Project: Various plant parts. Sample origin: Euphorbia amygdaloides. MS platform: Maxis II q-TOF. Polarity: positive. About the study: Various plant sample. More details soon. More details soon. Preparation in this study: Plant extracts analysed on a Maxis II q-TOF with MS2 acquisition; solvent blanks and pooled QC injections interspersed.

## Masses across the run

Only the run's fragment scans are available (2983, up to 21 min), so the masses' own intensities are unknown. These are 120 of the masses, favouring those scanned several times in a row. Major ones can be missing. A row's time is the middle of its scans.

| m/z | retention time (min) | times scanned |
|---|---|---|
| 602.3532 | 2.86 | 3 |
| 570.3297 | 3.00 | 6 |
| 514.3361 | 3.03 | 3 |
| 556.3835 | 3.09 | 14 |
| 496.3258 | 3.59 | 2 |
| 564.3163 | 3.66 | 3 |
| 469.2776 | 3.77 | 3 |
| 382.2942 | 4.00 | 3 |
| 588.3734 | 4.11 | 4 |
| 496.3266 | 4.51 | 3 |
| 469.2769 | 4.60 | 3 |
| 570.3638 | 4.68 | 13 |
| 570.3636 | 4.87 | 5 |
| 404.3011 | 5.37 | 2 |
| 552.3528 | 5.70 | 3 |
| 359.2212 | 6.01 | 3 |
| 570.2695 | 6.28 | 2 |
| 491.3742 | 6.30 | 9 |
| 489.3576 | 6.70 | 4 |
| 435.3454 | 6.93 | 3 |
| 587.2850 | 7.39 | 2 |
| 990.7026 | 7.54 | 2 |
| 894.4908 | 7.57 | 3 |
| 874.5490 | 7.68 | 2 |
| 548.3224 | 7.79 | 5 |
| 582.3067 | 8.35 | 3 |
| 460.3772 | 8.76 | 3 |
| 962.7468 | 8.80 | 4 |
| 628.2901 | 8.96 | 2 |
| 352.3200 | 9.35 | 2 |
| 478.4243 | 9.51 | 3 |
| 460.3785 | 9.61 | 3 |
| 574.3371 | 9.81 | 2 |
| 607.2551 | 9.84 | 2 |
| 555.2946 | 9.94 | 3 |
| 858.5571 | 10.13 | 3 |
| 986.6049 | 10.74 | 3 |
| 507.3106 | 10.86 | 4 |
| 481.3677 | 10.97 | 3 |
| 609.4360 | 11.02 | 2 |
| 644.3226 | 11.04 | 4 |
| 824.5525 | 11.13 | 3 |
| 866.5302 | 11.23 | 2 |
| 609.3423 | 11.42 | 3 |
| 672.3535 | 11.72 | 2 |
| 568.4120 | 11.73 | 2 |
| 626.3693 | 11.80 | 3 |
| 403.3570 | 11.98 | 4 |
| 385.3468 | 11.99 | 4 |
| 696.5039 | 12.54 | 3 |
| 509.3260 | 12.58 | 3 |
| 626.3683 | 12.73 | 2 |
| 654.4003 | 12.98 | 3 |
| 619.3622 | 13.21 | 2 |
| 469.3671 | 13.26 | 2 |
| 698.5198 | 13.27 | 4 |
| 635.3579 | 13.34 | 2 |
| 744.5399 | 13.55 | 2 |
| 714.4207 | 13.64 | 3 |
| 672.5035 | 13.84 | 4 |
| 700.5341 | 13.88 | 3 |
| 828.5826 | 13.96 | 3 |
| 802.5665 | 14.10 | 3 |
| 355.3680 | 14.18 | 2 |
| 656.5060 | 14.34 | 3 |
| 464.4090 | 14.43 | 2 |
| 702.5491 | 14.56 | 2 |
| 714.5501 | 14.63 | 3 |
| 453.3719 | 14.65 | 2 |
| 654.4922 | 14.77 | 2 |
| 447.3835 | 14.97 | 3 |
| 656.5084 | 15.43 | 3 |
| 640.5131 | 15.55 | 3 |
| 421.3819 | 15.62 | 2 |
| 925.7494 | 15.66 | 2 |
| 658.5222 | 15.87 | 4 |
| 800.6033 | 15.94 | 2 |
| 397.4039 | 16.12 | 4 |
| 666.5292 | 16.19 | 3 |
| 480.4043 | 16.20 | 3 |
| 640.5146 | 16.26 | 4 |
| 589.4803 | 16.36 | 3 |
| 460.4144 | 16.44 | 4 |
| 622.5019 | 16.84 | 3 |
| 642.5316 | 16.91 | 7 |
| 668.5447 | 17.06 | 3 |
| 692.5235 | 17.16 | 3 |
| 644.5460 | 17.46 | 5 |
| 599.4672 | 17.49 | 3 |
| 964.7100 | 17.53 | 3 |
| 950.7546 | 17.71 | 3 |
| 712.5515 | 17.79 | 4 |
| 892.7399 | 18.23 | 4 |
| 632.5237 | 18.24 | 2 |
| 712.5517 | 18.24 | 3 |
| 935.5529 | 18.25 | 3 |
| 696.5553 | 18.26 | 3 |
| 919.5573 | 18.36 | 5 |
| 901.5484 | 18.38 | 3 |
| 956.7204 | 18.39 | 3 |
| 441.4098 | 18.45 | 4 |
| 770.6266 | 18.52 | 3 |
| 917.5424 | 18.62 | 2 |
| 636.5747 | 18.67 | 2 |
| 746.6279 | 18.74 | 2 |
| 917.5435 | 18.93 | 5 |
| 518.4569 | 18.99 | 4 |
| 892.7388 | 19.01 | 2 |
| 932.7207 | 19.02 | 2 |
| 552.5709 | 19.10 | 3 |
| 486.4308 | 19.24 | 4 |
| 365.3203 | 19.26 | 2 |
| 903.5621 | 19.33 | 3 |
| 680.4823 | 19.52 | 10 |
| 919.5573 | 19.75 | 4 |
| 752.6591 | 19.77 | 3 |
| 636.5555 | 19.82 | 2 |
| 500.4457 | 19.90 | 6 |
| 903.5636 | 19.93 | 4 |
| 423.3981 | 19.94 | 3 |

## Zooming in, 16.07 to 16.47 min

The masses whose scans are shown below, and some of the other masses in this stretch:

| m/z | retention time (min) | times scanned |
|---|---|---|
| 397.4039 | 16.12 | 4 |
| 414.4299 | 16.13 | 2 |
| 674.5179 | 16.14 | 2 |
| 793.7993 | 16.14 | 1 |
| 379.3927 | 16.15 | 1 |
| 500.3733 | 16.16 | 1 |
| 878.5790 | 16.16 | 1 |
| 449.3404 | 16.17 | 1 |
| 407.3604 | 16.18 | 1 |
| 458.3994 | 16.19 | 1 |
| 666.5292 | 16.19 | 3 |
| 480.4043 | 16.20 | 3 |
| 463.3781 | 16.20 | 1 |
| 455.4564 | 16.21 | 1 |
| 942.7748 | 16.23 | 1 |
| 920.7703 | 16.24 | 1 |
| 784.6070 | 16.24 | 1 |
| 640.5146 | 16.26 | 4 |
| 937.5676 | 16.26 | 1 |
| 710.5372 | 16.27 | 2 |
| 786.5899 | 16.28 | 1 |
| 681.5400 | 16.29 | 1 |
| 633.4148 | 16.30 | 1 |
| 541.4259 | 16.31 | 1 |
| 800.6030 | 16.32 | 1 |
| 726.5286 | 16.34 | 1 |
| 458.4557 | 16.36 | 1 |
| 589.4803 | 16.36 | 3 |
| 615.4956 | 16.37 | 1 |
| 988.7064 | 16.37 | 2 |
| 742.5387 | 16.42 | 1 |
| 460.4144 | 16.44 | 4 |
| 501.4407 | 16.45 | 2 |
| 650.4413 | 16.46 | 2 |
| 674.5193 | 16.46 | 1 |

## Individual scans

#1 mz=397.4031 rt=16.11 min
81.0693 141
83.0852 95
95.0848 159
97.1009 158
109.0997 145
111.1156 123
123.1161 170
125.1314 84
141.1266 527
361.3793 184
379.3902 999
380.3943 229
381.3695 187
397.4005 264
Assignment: The ion is C26H53O2+. Likely class: Fatty Acyls.
Peaks:
397.4005 = C26H53O2+ (precursor)
381.3695 = C25H49O2+ (CH4 lost)
379.3902 = C26H51O+ (H2O lost)
361.3793 = C26H49+ (2 H2O lost)
141.1266 = C9H17O+
125.1314 = C9H17+
123.1161 = C9H15+
111.1156 = C8H15+
109.0997 = C8H13+
97.1009 = C7H13+
95.0848 = C7H11+
83.0852 = C6H11+
81.0693 = C6H9+

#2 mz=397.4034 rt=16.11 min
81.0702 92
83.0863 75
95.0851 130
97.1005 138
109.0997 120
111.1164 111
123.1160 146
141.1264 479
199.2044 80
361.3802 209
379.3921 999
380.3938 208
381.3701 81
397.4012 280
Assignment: The ion is C26H53O2+. Likely class: Fatty Acyls.
Peaks:
397.4012 = C26H53O2+ (precursor)
381.3701 = C25H49O2+ (CH4 lost)
379.3921 = C26H51O+ (H2O lost)
361.3802 = C26H49+ (2 H2O lost)
199.2044 = C13H27O+ (C13H26O lost)
141.1264 = C9H17O+
123.1160 = C9H15+
111.1164 = C8H15+
109.0997 = C8H13+
97.1005 = C7H13+
95.0851 = C7H11+
81.0702 = C6H9+

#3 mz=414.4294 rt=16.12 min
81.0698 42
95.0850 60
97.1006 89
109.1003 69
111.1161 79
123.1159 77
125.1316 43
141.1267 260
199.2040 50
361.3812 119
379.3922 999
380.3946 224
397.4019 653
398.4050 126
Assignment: Likely formula C26H52O2 ([M+NH4]+, ion C26H56NO2+). Likely class: Fatty Acyls.
Peaks:
397.4019 = C26H53O2+ (NH3 lost)
379.3922 = C26H51O+ (H2O + NH3 lost)
361.3812 = C26H49+ (2 H2O + NH3 lost)
199.2040 = C13H27O+
141.1267 = C9H17O+
125.1316 = C9H17+
123.1159 = C9H15+
111.1161 = C8H15+
109.1003 = C8H13+
97.1006 = C7H13+
95.0850 = C7H11+
81.0698 = C6H9+

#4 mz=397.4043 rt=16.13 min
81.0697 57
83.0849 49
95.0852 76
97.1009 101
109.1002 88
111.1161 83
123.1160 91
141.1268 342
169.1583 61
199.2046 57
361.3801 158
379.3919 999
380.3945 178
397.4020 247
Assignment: Elutes with scan 3, and together they fit one molecule, C26H52O2, as [M+NH4]+ there and [M+H]+ here. The ion is then C26H53O2+.
Peaks:
397.4020 = C26H53O2+ (precursor)
379.3919 = C26H51O+ (H2O lost)
361.3801 = C26H49+ (2 H2O lost)
199.2046 = C13H27O+ (C13H26O lost)
169.1583 = C11H21O+
141.1268 = C9H17O+
123.1160 = C9H15+
111.1161 = C8H15+
109.1002 = C8H13+
97.1009 = C7H13+
95.0852 = C7H11+
83.0849 = C6H11+
81.0697 = C6H9+

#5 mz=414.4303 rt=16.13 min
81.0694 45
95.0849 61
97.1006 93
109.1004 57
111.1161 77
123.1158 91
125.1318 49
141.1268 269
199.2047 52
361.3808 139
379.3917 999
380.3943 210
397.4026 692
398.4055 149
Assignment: Likely formula C26H52O2 ([M+NH4]+, ion C26H56NO2+). Likely class: Fatty Acyls.
Peaks:
397.4026 = C26H53O2+ (NH3 lost)
379.3917 = C26H51O+ (H2O + NH3 lost)
361.3808 = C26H49+ (2 H2O + NH3 lost)
199.2047 = C13H27O+
141.1268 = C9H17O+
125.1318 = C9H17+
123.1158 = C9H15+
111.1161 = C8H15+
109.1004 = C8H13+
97.1006 = C7H13+
95.0849 = C7H11+
81.0694 = C6H9+

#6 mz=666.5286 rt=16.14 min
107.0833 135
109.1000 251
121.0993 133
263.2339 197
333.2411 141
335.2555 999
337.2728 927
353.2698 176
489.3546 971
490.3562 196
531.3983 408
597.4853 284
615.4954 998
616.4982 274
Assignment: Ion formula probably C39H72NO7+.

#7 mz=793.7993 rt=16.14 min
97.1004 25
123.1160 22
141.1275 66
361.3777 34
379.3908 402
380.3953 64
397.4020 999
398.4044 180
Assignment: Comes out with scan 3, and the two masses fit one molecule, C26H52O2, as [M+NH4]+ there and [2M+H]+ here. So this ion is probably C52H105O4+.
Peaks:
397.4020 = C26H53O2+
379.3908 = C26H51O+
141.1275 = C9H17O+

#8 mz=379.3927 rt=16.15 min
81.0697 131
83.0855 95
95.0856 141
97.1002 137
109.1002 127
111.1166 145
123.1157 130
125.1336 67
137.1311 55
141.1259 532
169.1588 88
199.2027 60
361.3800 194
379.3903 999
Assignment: Comes out with scan 3, and together they fit one molecule, C26H52O2, as [M+NH4]+ there and [M+H-H2O]+ here. That would make the ion C26H51O+.
Peaks:
379.3903 = C26H51O+ (precursor)
361.3800 = C26H49+ (H2O lost)
141.1259 = C9H17O+
137.1311 = C10H17+
123.1157 = C9H15+
111.1166 = C8H15+
109.1002 = C8H13+
97.1002 = C7H13+
95.0856 = C7H11+
83.0855 = C6H11+
81.0697 = C6H9+

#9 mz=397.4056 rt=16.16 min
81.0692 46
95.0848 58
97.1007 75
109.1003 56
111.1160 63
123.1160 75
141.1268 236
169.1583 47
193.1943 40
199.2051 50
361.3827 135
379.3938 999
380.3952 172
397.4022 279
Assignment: Appears at about the same time as scan 3, and the two masses fit one molecule, C26H52O2, as [M+NH4]+ there and [M+H]+ here. That would make the ion C26H53O2+.

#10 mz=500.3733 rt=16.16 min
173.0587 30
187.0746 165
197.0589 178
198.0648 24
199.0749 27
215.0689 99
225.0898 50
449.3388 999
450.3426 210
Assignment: Ion formula probably C31H50NO4+.

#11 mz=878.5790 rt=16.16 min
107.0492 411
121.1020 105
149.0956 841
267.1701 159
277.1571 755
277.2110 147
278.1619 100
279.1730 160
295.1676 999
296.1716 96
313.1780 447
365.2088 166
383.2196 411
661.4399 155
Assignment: Low-mass fragments fit 149.0956 C10H13O+, 107.0492 C7H7O+. No confident formula. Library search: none.

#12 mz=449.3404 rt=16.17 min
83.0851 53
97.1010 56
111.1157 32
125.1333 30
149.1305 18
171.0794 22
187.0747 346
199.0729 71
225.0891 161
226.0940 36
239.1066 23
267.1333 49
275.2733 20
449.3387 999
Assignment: Ion formula probably C31H45O2+. Likely class: Prenol lipids.
Peaks:
449.3387 = C31H45O2+ (precursor)
225.0891 = C15H13O2+
187.0747 = C12H11O2+
171.0794 = C12H11O+
111.1157 = C8H15+
97.1010 = C7H13+
83.0851 = C6H11+
Candidates for C31H44O2 [M+H]+, with the chance of each:
CC(=CCC1=C(C)C(=O)c2ccccc2C1=O)CCC=C(C)CCCC(C)CCCC(C)C 0.42
something else 0.58

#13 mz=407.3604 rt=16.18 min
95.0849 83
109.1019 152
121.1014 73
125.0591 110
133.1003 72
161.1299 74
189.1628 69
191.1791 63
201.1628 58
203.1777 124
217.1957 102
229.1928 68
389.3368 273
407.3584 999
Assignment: Low-mass fragments fit 125.0591 C7H9O2+, 95.0849 C7H11+. No confident formula. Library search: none.

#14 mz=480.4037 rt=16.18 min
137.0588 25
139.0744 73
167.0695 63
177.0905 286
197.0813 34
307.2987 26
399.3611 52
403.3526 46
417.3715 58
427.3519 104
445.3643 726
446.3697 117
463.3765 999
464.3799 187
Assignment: The ion is C29H54NO4+.
Peaks:
463.3765 = C29H51O4+ (NH3 lost)
445.3643 = C29H49O3+ (H2O + NH3 lost)
417.3715 = C28H49O2+ (CH5NO2 lost)
399.3611 = C28H47O+
177.0905 = C11H13O2+
167.0695 = C9H11O3+
139.0744 = C8H11O2+

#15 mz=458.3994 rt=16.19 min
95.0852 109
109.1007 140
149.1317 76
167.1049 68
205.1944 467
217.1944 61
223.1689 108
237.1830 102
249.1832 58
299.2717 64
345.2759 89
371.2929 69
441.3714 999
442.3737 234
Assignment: The ion is C30H52NO2+.
Peaks:
441.3714 = C30H49O2+ (NH3 lost)
371.2929 = C25H39O2+ (C5H13N lost)
345.2759 = C23H37O2+ (C7H15N lost)
299.2717 = C22H35+ (C8H17NO2 lost)
249.1832 = C16H25O2+
237.1830 = C15H25O2+
223.1689 = C14H23O2+
217.1944 = C16H25+
205.1944 = C15H25+
167.1049 = C10H15O2+
149.1317 = C11H17+
109.1007 = C8H13+
95.0852 = C7H11+

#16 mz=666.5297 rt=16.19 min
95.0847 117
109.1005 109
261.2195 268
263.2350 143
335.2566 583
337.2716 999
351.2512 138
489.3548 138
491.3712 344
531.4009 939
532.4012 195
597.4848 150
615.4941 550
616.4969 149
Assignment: Ion formula probably C39H72NO7+.
Peaks:
491.3712 = C30H51O5+ (C9H21NO2 lost)
351.2512 = C21H35O4+
337.2716 = C21H37O3+
335.2566 = C21H35O3+
263.2350 = C18H31O+
261.2195 = C18H29O+
109.1005 = C8H13+
95.0847 = C7H11+

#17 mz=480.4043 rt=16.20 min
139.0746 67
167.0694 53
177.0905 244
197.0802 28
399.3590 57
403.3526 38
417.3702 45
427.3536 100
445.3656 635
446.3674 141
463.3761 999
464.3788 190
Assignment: The ion is C29H54NO4+.
Peaks:
463.3761 = C29H51O4+ (NH3 lost)
445.3656 = C29H49O3+ (H2O + NH3 lost)
427.3536 = C29H47O2+ (2 H2O + NH3 lost)
417.3702 = C28H49O2+ (CH5NO2 lost)
399.3590 = C28H47O+
177.0905 = C11H13O2+
167.0694 = C9H11O3+
139.0746 = C8H11O2+

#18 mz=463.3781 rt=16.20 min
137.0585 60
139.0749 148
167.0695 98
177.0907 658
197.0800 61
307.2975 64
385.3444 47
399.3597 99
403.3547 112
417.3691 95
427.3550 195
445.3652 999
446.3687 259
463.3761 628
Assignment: The ion is C29H51O4+.
Peaks:
463.3761 = C29H51O4+ (precursor)
445.3652 = C29H49O3+ (H2O lost)
427.3550 = C29H47O2+ (2 H2O lost)
417.3691 = C28H49O2+ (CH2O2 lost)
403.3547 = C27H47O2+ (C2H4O2 lost)
399.3597 = C28H47O+ (CH2O2 + H2O lost)
385.3444 = C27H45O+ (C2H6O3 lost)
307.2975 = C21H39O+ (C8H12O3 lost)
197.0800 = C10H13O4+
177.0907 = C11H13O2+
167.0695 = C9H11O3+
139.0749 = C8H11O2+
137.0585 = C8H9O2+

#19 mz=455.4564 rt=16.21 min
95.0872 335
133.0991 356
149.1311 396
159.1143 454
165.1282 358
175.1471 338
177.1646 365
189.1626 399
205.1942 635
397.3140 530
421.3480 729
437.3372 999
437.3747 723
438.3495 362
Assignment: Low-mass fragments fit 149.1311 C11H17+. No confident formula. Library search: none.

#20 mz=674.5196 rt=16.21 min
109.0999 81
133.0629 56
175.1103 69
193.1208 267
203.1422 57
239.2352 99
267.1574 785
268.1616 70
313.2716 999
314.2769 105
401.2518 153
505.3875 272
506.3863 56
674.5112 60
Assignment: Likely formula C37H68O9 ([M+NH4]+, ion C37H72NO9+).
Peaks:
674.5112 = C37H72NO9+ (precursor)
401.2518 = C21H37O7+
313.2716 = C19H37O3+
267.1574 = C15H23O4+
239.2352 = C16H31O+
203.1422 = C14H19O+
193.1208 = C12H17O2+
175.1103 = C12H15O+
109.0999 = C8H13+

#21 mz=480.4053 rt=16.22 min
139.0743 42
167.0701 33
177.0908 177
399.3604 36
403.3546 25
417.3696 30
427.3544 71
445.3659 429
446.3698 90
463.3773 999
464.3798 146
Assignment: Likely formula C29H50O4 ([M+NH4]+, ion C29H54NO4+).
Peaks:
463.3773 = C29H51O4+ (NH3 lost)
445.3659 = C29H49O3+ (H2O + NH3 lost)
427.3544 = C29H47O2+ (2 H2O + NH3 lost)
177.0908 = C11H13O2+
139.0743 = C8H11O2+
Candidates for C29H50O4 [M+NH4]+, with the chance of each:
CC1=C(CCC(C)(O)CCCC(C)CCCC(C)CCCC(C)C)C(=O)C2(C)OC2(C)C1=O 0.16
Alpha-Tocospiro A, CC(=O)C1(O)C(C)=C(C)C(=O)C12CCC(C)(CCCC(C)CCCC(C)CCCC(C)C)O2 0.15
CC1=C(C)C(=O)C2(CCC(C)(O)CCCC(C)CCCC(C)CCCC(C)C)OC2(C)C1=O 0.10
CC1=C2CCC(C)(CCCC(C)CCCC(C)CCCC(C)C)OC23OC3(C)C(C)(O)C1=O 0.07
CC(=O)C12OC(C)(CCCC(C)CCCC(C)CCCC(C)C)CCC1(O)C(=O)C(C)=C2C 0.05
something else 0.47

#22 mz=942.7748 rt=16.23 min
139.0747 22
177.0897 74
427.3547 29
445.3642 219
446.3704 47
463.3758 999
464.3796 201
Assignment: Elutes with scan 21, and together they fit one molecule, C29H50O4, as [M+NH4]+ there and [2M+NH4]+ here. That would make the ion C58H104NO8+.
Peaks:
463.3758 = C29H51O4+
445.3642 = C29H49O3+
177.0897 = C11H13O2+

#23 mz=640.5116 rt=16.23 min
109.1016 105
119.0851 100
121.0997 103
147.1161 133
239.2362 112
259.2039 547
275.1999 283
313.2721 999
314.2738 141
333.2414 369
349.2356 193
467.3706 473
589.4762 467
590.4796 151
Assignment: Low-mass fragments fit 147.1161 C11H15+, 119.0851 C9H11+. Ranked ion formulas (unconfirmed): C37H70NO7+, score 0.24. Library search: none.

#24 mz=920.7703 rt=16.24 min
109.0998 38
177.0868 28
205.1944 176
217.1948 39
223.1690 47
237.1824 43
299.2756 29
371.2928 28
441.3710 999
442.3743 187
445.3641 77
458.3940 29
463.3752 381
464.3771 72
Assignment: Ion formula probably C59H102NO6+.
Peaks:
463.3752 = C29H51O4+
445.3641 = C29H49O3+
441.3710 = C30H49O2+
223.1690 = C14H23O2+
205.1944 = C15H25+

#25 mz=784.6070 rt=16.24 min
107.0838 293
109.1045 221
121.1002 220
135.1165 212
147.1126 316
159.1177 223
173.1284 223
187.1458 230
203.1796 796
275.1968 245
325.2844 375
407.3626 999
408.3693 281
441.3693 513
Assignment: Ion formula probably C48H82NO7+. A better scan would help confirm this. Much of the strong signal is not assigned to this ion.

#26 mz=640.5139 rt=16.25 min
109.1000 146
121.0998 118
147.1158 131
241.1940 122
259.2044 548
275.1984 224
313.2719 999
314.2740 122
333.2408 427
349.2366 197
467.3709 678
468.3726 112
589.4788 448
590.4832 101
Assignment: Ion formula probably C37H70NO7+. Another ion of the same compound would help confirm this.
Peaks:
467.3709 = C28H51O5+ (C9H19NO2 lost)
349.2366 = C21H33O4+
333.2408 = C21H33O3+
313.2719 = C19H37O3+
275.1984 = C18H27O2+
259.2044 = C18H27O+
241.1940 = C18H25+
147.1158 = C11H15+
109.1000 = C8H13+

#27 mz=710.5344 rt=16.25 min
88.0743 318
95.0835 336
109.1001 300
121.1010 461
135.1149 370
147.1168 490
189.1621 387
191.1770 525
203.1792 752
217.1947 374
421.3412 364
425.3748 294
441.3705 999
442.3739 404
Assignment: Ion formula probably C44H72NO6+.
Peaks:
441.3705 = C30H49O2+
425.3748 = C30H49O+
217.1947 = C16H25+
203.1792 = C15H23+
189.1621 = C14H21+
147.1168 = C11H15+
109.1001 = C8H13+

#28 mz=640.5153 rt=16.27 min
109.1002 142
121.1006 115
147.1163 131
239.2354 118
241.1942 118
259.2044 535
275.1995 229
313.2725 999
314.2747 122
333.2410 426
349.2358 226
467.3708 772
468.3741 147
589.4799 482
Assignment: Ion formula probably C37H70NO7+. The call may need more than this one scan.
Peaks:
467.3708 = C28H51O5+ (C9H19NO2 lost)
349.2358 = C21H33O4+
333.2410 = C21H33O3+
313.2725 = C19H37O3+
275.1995 = C18H27O2+
259.2044 = C18H27O+
241.1942 = C18H25+
239.2354 = C16H31O+
147.1163 = C11H15+
109.1002 = C8H13+

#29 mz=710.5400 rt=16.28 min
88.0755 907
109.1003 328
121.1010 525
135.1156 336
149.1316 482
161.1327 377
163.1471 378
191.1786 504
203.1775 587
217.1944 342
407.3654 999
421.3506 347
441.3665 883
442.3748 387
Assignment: Low-mass fragments fit 163.1471 C12H19+, 149.1316 C11H17+, 135.1156 C10H15+, 109.1003 C8H13+, 88.0755 C4H10NO+. No confident formula. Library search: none.

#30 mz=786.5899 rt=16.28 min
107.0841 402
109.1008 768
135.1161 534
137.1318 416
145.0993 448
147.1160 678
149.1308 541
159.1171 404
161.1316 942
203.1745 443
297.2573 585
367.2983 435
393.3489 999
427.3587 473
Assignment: Low-mass fragments fit 147.1160 C11H15+, 137.1318 C10H17+, 135.1161 C10H15+, 109.1008 C8H13+. No confident formula. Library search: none.

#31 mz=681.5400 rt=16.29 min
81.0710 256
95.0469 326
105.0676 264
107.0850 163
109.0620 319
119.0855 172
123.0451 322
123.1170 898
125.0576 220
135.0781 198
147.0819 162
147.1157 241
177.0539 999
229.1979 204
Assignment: Low-mass fragments fit 147.1157 C11H15+, 119.0855 C9H11+, 107.0850 C8H11+. No confident formula. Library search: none.

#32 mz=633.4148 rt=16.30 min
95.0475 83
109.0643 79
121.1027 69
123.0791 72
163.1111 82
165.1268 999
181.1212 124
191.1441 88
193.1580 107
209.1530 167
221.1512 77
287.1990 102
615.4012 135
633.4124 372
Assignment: Ion formula probably C40H57O6+.
Peaks:
633.4124 = C40H57O6+ (precursor)
615.4012 = C40H55O5+ (H2O lost)
287.1990 = C19H27O2+
209.1530 = C13H21O2+
193.1580 = C13H21O+
181.1212 = C11H17O2+
165.1268 = C11H17O+
163.1111 = C11H15O+
123.0791 = C8H11O+
109.0643 = C7H9O+

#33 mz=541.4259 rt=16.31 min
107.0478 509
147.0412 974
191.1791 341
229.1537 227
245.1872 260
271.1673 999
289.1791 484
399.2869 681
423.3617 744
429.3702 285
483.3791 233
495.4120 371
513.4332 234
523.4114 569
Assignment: No confident formula. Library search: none.

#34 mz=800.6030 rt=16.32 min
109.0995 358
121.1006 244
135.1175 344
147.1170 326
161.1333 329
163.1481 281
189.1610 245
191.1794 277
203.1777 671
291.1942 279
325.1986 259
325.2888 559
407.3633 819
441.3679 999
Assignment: No confident formula. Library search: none.

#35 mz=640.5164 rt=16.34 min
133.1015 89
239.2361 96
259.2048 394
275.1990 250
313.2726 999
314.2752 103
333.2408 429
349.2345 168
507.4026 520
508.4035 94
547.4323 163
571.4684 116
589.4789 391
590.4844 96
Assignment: Ranked ion formulas (unconfirmed): C37H70NO7+, score 0.18. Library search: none.

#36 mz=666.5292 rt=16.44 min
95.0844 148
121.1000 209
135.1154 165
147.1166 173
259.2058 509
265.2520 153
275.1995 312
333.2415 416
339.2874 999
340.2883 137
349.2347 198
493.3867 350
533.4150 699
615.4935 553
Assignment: Ion formula probably C39H72NO7+.
Peaks:
533.4150 = C33H57O5+ (C6H15NO2 lost)
493.3867 = C30H53O5+ (C9H19NO2 lost)
349.2347 = C21H33O4+
339.2874 = C21H39O3+
333.2415 = C21H33O3+
275.1995 = C18H27O2+
265.2520 = C18H33O+
147.1166 = C11H15+
135.1154 = C10H15+
95.0844 = C7H11+

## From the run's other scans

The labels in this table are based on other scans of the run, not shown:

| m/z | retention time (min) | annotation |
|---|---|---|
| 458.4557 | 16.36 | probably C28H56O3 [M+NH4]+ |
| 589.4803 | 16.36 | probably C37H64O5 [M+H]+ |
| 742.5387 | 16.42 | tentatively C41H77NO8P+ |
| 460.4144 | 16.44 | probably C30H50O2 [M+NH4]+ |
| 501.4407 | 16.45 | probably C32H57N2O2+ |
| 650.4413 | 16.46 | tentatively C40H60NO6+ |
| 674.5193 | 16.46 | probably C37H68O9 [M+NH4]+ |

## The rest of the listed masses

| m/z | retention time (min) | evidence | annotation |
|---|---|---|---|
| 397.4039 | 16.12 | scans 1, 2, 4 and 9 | probably C26H52O2 [M+H]+ |
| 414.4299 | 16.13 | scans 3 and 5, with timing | probably [M+NH4]+ of the molecule that gives 397.4039 (C26H52O2) |
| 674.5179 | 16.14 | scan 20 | probably C37H68O9 [M+NH4]+ |
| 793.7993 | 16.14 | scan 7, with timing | probably [2M+H]+ of the molecule that gives 397.4039 (C26H52O2) |
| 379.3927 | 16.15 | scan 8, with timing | probably [M+H-H2O]+ of the molecule that gives 397.4039 (C26H52O2) |
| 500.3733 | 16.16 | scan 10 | tentatively C31H50NO4+ |
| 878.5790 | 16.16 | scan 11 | unlabelled |
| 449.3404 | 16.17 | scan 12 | tentatively C31H45O2+ |
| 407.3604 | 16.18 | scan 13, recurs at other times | unlabelled (perhaps background, or a peak's tail) |
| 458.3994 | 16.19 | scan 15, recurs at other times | C30H52NO2+ (perhaps background, or a peak's tail) |
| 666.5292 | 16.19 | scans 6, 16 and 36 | tentatively C39H72NO7+ |
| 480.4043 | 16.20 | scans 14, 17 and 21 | probably C29H50O4 [M+NH4]+ |
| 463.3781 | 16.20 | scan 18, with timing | probably [M+H]+ of the molecule that gives 480.4043 (C29H50O4) |
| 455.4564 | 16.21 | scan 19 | unlabelled |
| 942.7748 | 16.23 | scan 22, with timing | probably [2M+NH4]+ of the molecule that gives 480.4043 (C29H50O4) |
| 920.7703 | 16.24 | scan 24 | tentatively C59H102NO6+ |
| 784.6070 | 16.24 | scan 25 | tentatively C48H82NO7+ (the spectrum may be mixed) |
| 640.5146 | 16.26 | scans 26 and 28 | tentatively C37H70NO7+ |
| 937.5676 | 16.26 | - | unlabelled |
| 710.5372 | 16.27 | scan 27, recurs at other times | tentatively C44H72NO6+ (perhaps background, or a peak's tail) |
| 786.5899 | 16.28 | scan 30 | unlabelled |
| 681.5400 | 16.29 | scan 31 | unlabelled |
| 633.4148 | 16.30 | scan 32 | tentatively C40H57O6+ |
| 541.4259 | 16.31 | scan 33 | unlabelled |
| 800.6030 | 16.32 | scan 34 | unlabelled |
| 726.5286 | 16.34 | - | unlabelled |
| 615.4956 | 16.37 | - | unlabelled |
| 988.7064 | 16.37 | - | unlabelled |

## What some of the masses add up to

- At 16.12 min, 4 masses probably come from one molecule, C26H52O2: 397.4039 [M+H]+, 414.4299 [M+NH4]+, 379.3927 [M+H-H2O]+ and 793.7993 [2M+H]+.
- At 16.20 min, 3 masses probably come from one molecule, C29H50O4: 480.4043 [M+NH4]+, 463.3781 [M+H]+ and 942.7748 [2M+NH4]+.